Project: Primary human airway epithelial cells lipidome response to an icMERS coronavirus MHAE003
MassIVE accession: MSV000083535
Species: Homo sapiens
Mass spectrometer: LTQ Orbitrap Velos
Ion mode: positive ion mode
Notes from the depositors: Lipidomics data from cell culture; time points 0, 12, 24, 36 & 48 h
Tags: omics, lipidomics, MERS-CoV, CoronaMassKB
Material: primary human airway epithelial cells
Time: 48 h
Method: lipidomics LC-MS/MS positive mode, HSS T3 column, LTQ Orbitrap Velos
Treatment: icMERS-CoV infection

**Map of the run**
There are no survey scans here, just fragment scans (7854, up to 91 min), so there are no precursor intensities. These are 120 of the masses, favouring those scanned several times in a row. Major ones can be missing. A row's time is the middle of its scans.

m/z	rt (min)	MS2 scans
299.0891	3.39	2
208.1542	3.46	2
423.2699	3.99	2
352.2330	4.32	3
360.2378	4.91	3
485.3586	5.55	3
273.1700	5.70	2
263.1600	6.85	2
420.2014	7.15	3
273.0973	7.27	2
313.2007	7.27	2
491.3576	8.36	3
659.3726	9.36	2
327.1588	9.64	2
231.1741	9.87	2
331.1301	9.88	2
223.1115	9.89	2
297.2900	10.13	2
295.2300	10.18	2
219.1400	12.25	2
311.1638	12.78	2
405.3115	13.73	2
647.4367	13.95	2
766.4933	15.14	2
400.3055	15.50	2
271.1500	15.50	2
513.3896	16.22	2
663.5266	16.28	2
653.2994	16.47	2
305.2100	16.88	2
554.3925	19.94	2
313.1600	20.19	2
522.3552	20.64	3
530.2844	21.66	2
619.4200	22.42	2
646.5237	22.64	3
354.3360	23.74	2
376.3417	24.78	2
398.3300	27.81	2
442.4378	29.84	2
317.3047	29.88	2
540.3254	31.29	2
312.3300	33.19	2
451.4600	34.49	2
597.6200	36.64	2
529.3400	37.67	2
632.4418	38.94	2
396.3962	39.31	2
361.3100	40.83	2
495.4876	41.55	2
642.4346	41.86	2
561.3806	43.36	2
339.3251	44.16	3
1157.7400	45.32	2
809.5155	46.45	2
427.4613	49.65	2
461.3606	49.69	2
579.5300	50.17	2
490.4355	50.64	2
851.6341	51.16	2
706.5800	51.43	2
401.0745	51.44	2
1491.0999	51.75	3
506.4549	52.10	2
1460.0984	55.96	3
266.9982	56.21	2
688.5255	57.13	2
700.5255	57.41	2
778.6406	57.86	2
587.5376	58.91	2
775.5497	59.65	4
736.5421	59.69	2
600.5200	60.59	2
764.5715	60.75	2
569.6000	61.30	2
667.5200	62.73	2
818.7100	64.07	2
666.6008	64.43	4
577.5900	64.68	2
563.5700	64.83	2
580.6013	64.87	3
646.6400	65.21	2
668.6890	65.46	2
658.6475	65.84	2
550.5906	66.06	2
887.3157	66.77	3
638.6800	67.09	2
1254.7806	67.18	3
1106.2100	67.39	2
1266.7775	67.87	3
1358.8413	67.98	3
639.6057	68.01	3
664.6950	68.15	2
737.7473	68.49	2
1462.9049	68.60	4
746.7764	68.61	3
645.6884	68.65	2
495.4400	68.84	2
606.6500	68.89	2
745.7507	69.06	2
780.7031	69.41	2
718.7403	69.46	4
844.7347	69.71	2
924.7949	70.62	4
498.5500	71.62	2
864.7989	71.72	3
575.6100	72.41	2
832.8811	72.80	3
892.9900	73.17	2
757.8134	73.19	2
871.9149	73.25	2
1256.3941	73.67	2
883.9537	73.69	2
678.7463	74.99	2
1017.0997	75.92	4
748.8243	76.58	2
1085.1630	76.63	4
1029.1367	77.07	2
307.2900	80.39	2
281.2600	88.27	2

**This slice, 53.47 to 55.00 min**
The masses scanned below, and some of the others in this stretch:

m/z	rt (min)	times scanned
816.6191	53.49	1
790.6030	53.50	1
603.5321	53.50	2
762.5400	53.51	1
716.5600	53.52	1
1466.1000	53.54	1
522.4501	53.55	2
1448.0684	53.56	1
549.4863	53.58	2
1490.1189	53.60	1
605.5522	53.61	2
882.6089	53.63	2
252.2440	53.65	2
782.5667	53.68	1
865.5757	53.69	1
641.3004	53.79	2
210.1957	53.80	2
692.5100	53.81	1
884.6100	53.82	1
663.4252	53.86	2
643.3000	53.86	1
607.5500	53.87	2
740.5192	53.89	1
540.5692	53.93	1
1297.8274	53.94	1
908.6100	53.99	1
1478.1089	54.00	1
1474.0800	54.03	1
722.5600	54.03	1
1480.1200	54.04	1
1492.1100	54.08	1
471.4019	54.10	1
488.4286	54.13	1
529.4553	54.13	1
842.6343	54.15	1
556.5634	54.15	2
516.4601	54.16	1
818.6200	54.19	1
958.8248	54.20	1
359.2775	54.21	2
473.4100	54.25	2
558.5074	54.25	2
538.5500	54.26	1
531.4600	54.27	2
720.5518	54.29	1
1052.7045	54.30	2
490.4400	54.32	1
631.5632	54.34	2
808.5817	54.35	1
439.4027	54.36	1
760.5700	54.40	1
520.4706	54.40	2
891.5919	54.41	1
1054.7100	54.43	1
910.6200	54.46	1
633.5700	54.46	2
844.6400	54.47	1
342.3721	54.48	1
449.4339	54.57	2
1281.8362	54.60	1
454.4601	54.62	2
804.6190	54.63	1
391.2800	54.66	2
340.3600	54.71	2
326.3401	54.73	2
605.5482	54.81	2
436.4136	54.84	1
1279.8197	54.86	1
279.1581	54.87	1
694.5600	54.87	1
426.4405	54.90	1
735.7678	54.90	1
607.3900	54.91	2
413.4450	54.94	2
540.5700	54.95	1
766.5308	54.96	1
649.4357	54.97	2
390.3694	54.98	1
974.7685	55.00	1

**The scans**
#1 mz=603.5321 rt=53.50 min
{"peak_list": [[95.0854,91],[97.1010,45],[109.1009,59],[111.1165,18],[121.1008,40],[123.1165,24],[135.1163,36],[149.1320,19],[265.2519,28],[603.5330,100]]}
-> Likely formula C39H72O5 ([M+H-H2O]+, ion C39H71O4+).
Annotated peaks:
  95.0854 C7H11+
  97.1010 C7H13+
  109.1009 C8H13+
  111.1165 C8H15+
  121.1008 C9H13+
  123.1165 C9H15+
  135.1163 C10H15+
  149.1320 C11H17+
  265.2519 C18H33O+
  603.5330 precursor

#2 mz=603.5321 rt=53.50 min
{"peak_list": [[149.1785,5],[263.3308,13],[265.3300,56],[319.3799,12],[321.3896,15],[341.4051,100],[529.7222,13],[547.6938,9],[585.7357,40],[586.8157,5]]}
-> Ion formula C39H71O4+; adduct and structure open. This scan alone may not settle the call. Much of the strong signal is not assigned to this ion.

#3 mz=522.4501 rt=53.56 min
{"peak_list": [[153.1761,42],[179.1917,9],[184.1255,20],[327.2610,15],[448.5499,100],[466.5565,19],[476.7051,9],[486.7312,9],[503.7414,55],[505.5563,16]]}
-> Ion formula C32H60NO4+; adduct and structure open. This scan alone may not settle the call. Much of the strong signal is not assigned to this ion.

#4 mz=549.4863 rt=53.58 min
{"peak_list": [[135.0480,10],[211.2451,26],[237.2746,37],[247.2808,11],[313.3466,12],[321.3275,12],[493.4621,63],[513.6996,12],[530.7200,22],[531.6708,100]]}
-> Ion formula C35H65O4+; adduct and structure open. This scan alone may not settle the call.

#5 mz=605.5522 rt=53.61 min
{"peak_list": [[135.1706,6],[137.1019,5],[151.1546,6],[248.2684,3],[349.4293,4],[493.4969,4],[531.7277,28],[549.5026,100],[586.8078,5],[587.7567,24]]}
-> Ion formula C39H73O4+; adduct and structure open. This scan alone may not settle the call.

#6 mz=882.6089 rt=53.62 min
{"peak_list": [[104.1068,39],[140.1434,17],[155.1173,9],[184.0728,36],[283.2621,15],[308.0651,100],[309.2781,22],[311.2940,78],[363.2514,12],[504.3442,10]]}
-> Small ions: 140.1434 C9H18N+, 104.1068 C5H14NO+.

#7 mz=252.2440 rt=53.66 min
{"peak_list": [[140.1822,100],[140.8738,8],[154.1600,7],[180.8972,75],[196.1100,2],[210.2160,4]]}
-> Ion formula C15H30N3+; adduct and structure open. This scan alone may not settle the call. Much of the strong signal is not assigned to this ion.

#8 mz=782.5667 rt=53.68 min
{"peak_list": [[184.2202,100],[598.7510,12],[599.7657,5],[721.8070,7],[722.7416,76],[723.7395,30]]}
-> Ion formula probably C44H81NO8P+. This scan alone may not settle the call. Much of the strong signal is not assigned to this ion.

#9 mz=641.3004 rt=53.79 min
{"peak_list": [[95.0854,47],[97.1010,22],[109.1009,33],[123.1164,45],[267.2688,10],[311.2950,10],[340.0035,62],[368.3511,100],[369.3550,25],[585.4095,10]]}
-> Small ions: 123.1164 C9H15+, 109.1009 C8H13+, 97.1010 C7H13+, 95.0854 C7H11+.

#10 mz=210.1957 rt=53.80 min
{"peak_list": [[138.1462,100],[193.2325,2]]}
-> Ion formula C12H24N3+; adduct and structure open. This scan alone may not settle the call. Much of the strong signal is not assigned to this ion.

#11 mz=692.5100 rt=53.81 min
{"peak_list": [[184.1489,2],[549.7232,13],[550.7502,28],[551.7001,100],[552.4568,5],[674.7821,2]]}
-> Likely inorganic or metal-containing ion.

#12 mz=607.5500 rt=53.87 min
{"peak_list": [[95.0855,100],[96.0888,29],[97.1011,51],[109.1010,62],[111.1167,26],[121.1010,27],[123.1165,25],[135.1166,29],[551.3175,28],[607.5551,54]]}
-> Small ions: 135.1166 C10H15+, 123.1165 C9H15+, 121.1010 C9H13+, 111.1167 C8H15+, 109.1010 C8H13+, 97.1011 C7H13+, 95.0855 C7H11+.

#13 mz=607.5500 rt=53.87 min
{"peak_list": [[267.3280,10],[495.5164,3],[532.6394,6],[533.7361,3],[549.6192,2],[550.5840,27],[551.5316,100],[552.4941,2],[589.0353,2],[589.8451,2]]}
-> Ion formula probably C39H73O4+. The selected precursor is its M+2 isotope peak.

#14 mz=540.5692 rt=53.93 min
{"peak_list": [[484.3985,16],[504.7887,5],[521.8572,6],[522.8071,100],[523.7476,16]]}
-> Ion formula probably C35H74NO2+.

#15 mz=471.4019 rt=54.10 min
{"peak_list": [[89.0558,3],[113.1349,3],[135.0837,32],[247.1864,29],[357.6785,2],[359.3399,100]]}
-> Ion formula probably C28H55O5+. This scan alone may not settle the call. Much of the strong signal is not assigned to this ion.

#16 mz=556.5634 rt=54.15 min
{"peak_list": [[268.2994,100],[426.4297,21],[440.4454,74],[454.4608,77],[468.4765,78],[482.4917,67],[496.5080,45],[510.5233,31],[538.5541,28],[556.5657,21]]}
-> Likely formula C35H73NO3 ([M+H]+, ion C35H74NO3+).
Annotated peaks:
  268.2994 C18H38N+
  426.4297 C27H56NO2+
  440.4454 C28H58NO2+
  454.4608 C29H60NO2+
  468.4765 C30H62NO2+ loss of C5H12O
  482.4917 C31H64NO2+ loss of C4H10O
  496.5080 C32H66NO2+ loss of C3H8O
  510.5233 C33H68NO2+ loss of C2H6O
  538.5541 C35H72NO2+ loss of H2O
  556.5657 precursor

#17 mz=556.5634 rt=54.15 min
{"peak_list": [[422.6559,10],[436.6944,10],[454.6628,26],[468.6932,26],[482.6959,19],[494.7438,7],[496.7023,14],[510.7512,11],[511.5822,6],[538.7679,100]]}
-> Ion formula probably C35H74NO3+. This scan alone may not settle the call. Much of the strong signal is not assigned to this ion.

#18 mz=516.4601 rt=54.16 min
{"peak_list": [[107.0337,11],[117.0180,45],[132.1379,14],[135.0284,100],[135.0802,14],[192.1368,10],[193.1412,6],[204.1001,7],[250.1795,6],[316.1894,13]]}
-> Ion formula probably C30H62NO5+.
Annotated peaks:
  107.0337 C3H7O4+
  117.0180 C4H5O4+
  135.0284 C4H7O5+
  135.0802 C9H11O+
  192.1368 C12H18NO+
  250.1795 C15H24NO2+

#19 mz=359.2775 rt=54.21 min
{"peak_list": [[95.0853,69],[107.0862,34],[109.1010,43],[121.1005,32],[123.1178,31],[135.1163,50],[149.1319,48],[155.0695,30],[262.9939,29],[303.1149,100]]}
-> Small ions: 149.1319 C11H17+, 135.1163 C10H15+, 121.1005 C9H13+, 109.1010 C8H13+, 107.0862 C8H11+, 95.0853 C7H11+.

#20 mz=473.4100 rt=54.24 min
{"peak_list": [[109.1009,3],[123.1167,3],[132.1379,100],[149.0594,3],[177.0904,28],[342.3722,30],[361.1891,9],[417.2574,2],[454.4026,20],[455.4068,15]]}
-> Candidate ion formulas, none certain: C30H53N2O2+ 0.25. Small ions: 132.1379 C7H18NO+.

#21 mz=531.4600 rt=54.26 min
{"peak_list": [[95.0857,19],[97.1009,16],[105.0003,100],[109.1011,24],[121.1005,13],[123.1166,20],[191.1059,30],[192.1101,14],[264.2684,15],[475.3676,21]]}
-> Small ions: 123.1166 C9H15+, 121.1005 C9H13+, 109.1011 C8H13+, 97.1009 C7H13+, 95.0857 C7H11+.

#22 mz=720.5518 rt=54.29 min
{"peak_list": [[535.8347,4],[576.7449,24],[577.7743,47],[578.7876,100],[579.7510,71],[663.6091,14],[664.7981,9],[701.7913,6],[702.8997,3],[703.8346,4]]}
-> Ion formula probably C39H79NO8P+. Much of the strong signal is not assigned to this ion.

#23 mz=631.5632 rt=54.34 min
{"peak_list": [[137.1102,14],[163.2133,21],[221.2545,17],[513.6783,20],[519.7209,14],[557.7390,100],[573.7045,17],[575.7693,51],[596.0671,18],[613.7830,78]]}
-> Ion formula C41H75O4+; adduct and structure open. This scan alone may not settle the call.

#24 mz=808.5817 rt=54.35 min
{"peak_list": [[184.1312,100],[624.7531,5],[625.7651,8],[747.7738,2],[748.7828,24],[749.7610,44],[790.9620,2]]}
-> Ion formula probably C46H83NO8P+. This scan alone may not settle the call. Much of the strong signal is not assigned to this ion.

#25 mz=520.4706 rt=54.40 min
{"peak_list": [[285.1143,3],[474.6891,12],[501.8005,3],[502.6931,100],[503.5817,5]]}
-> Ion formula C33H62NO3+; adduct and structure open. This scan alone may not settle the call. Much of the strong signal is not assigned to this ion.

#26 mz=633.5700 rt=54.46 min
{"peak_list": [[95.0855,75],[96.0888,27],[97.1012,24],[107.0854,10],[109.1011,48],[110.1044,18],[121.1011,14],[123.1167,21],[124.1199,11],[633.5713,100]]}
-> Small ions: 123.1167 C9H15+, 121.1011 C9H13+, 109.1011 C8H13+, 107.0854 C8H11+, 97.1012 C7H13+, 95.0855 C7H11+.

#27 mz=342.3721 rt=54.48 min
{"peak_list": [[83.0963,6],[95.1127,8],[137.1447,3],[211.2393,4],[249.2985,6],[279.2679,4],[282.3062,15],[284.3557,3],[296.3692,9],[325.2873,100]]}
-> Ion formula probably C22H48NO+. This scan alone may not settle the call. Much of the strong signal is not assigned to this ion.

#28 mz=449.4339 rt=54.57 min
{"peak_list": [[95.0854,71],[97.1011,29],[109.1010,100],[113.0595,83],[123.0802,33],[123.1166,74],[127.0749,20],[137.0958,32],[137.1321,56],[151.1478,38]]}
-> Candidate ion formulas, none certain: C30H57O2+ 0.76. Under C30H57O2+: peaks explained: 151.1478 C11H19+, 137.1321 C10H17+, 137.0958 C9H13O+, 127.0749 C7H11O2+, 123.1166 C9H15+, 123.0802 C8H11O+, 113.0595 C6H9O2+, 109.1010 C8H13+, 97.1011 C7H13+, 95.0854 C7H11+.

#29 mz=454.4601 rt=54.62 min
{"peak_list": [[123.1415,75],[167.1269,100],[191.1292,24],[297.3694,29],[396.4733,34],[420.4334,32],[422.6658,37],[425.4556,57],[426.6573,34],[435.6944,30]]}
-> Ion formula C29H60NO2+; adduct and structure open. This scan alone may not settle the call. Much of the strong signal is not assigned to this ion.

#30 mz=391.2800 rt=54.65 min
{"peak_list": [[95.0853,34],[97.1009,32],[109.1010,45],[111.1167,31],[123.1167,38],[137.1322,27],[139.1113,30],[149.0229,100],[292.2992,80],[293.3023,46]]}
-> Mass differences fit H3PO4 to 293.3023. Small ions: 137.1322 C10H17+, 123.1167 C9H15+, 111.1167 C8H15+, 109.1010 C8H13+, 97.1009 C7H13+, 95.0853 C7H11+.

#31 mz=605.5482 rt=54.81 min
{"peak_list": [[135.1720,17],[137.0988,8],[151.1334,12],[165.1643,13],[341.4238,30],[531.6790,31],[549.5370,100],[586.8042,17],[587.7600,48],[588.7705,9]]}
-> Ion formula C39H73O4+; adduct and structure open. This scan alone may not settle the call.

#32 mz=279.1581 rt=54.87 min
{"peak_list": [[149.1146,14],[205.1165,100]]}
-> Ion formula probably C16H23O4+. Much of the strong signal is not assigned to this ion.

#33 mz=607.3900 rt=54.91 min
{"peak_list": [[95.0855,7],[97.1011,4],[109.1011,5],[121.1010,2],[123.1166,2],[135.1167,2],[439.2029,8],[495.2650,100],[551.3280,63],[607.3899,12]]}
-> Likely formula C38H55O4P ([M+H]+, ion C38H56O4P+).
Possible structures for C38H55O4P [M+H]+ (probability):
  CC(C)(C)c1ccc(OP(=O)(Oc2ccc(C(C)(C)C)cc2C(C)(C)C)Oc2ccc(C(C)(C)C)cc2C(C)(C)C)cc1 (in silico), p=15%
  (2-tert-butylphenyl) bis(2,4-ditert-butylphenyl) phosphate, CC(C)(C)c1ccc(OP(=O)(Oc2ccccc2C(C)(C)C)Oc2ccc(C(C)(C)C)cc2C(C)(C)C)c(C(C)(C)C)c1, p=6%
  something else, p=79%
Annotated peaks:
  95.0855 C7H11+
  109.1011 C8H13+
  439.2029 C26H32O4P+
  495.2650 C30H40O4P+
  551.3280 C34H48O4P+ loss of C4H8
  607.3899 precursor

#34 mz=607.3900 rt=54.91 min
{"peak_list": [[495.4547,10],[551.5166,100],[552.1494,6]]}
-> Ion formula probably C38H56O4P+. This scan alone may not settle the call. Much of the strong signal is not assigned to this ion.

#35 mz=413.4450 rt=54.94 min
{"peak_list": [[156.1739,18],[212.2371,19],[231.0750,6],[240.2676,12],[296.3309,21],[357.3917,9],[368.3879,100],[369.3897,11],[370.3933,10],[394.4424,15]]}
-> Candidate ion formulas, none certain: C26H57N2O+ 0.58. Top candidate: [M+H]+ of C26H56N2O. Under C26H57N2O+: fragments: 368.3879 C24H50NO+, 296.3309 C20H42N+, 240.2676 C16H34N+, 212.2371 C14H30N+, 156.1739 C10H22N+. Mass differences fit C2H7N to 368.3879.

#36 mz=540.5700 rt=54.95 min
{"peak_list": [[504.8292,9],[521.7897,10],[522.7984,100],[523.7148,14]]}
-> Ion formula probably C35H74NO2+. This scan alone may not settle the call.

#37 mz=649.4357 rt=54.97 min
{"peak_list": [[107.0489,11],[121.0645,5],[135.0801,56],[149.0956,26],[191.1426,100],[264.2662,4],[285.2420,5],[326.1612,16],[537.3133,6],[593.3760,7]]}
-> Ion formula probably C41H62O4P+. Class: Benzene and substituted derivatives.
Annotated peaks:
  107.0489 C7H7O+
  121.0645 C8H9O+
  135.0801 C9H11O+
  149.0956 C10H13O+
  191.1426 C13H19O+
  537.3133 C33H46O4P+
  593.3760 C37H54O4P+ loss of C4H8

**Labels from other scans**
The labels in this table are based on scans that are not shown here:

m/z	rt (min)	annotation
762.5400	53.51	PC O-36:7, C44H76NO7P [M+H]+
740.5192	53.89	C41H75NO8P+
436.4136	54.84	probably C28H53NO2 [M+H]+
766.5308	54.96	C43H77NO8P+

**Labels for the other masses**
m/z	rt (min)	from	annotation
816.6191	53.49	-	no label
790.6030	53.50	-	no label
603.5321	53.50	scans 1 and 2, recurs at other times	probably C39H72O5 [M+H-H2O]+ (perhaps background, or a peak's tail)
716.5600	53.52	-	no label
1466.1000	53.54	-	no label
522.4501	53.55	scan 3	probably C32H60NO4+ (the spectrum may be mixed)
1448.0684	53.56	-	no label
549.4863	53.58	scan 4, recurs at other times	probably C35H65O4+ (perhaps background, or a peak's tail)
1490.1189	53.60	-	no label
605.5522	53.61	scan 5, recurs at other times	probably C39H73O4+ (perhaps background, or a peak's tail)
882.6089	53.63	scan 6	no label
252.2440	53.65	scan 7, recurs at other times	probably C15H30N3+ (the spectrum may be mixed) (perhaps background, or a peak's tail)
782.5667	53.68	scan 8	tentatively C44H81NO8P+ (the spectrum may be mixed)
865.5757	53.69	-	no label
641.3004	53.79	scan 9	no label
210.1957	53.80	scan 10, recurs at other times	probably C12H24N3+ (the spectrum may be mixed) (perhaps background, or a peak's tail)
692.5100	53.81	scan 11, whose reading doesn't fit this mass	no label
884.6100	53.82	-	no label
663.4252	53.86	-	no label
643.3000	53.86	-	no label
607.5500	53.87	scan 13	perhaps an isotope peak of C39H73O4+
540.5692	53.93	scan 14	tentatively C35H74NO2+
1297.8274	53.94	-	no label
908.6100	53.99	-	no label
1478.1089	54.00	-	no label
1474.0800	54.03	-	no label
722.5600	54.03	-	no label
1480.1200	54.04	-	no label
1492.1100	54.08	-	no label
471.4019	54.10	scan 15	tentatively C28H55O5+ (the spectrum may be mixed)
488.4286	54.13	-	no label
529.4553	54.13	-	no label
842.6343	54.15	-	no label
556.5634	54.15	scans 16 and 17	probably C35H73NO3 [M+H]+
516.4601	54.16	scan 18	tentatively C30H62NO5+
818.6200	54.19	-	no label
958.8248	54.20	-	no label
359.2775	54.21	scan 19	no label
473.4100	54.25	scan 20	no label
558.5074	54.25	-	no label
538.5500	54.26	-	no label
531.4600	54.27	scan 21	no label
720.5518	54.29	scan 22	tentatively C39H79NO8P+ (the spectrum may be mixed)
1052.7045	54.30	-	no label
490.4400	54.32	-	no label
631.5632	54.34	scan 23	probably C41H75O4+
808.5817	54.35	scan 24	tentatively C46H83NO8P+ (the spectrum may be mixed)
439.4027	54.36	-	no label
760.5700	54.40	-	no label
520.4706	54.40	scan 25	probably C33H62NO3+ (the spectrum may be mixed)
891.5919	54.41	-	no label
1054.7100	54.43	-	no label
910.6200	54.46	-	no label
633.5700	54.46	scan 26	no label
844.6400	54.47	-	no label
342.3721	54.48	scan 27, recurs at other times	tentatively C22H48NO+ (the spectrum may be mixed) (perhaps background, or a peak's tail)
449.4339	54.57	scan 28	no label
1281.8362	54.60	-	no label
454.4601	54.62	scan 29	probably C29H60NO2+ (the spectrum may be mixed)
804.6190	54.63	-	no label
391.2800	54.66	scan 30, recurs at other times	no label (perhaps background, or a peak's tail)
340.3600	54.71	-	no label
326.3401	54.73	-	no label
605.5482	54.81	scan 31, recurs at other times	probably C39H73O4+ (perhaps background, or a peak's tail)
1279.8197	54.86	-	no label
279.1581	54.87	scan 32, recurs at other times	tentatively C16H23O4+ (the spectrum may be mixed) (perhaps background, or a peak's tail)
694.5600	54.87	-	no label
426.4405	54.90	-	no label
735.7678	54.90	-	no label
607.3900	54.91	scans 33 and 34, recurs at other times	probably C38H55O4P [M+H]+ (perhaps background, or a peak's tail)
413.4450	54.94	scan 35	no label
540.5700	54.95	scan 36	tentatively C35H74NO2+
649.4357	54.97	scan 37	tentatively C41H62O4P+
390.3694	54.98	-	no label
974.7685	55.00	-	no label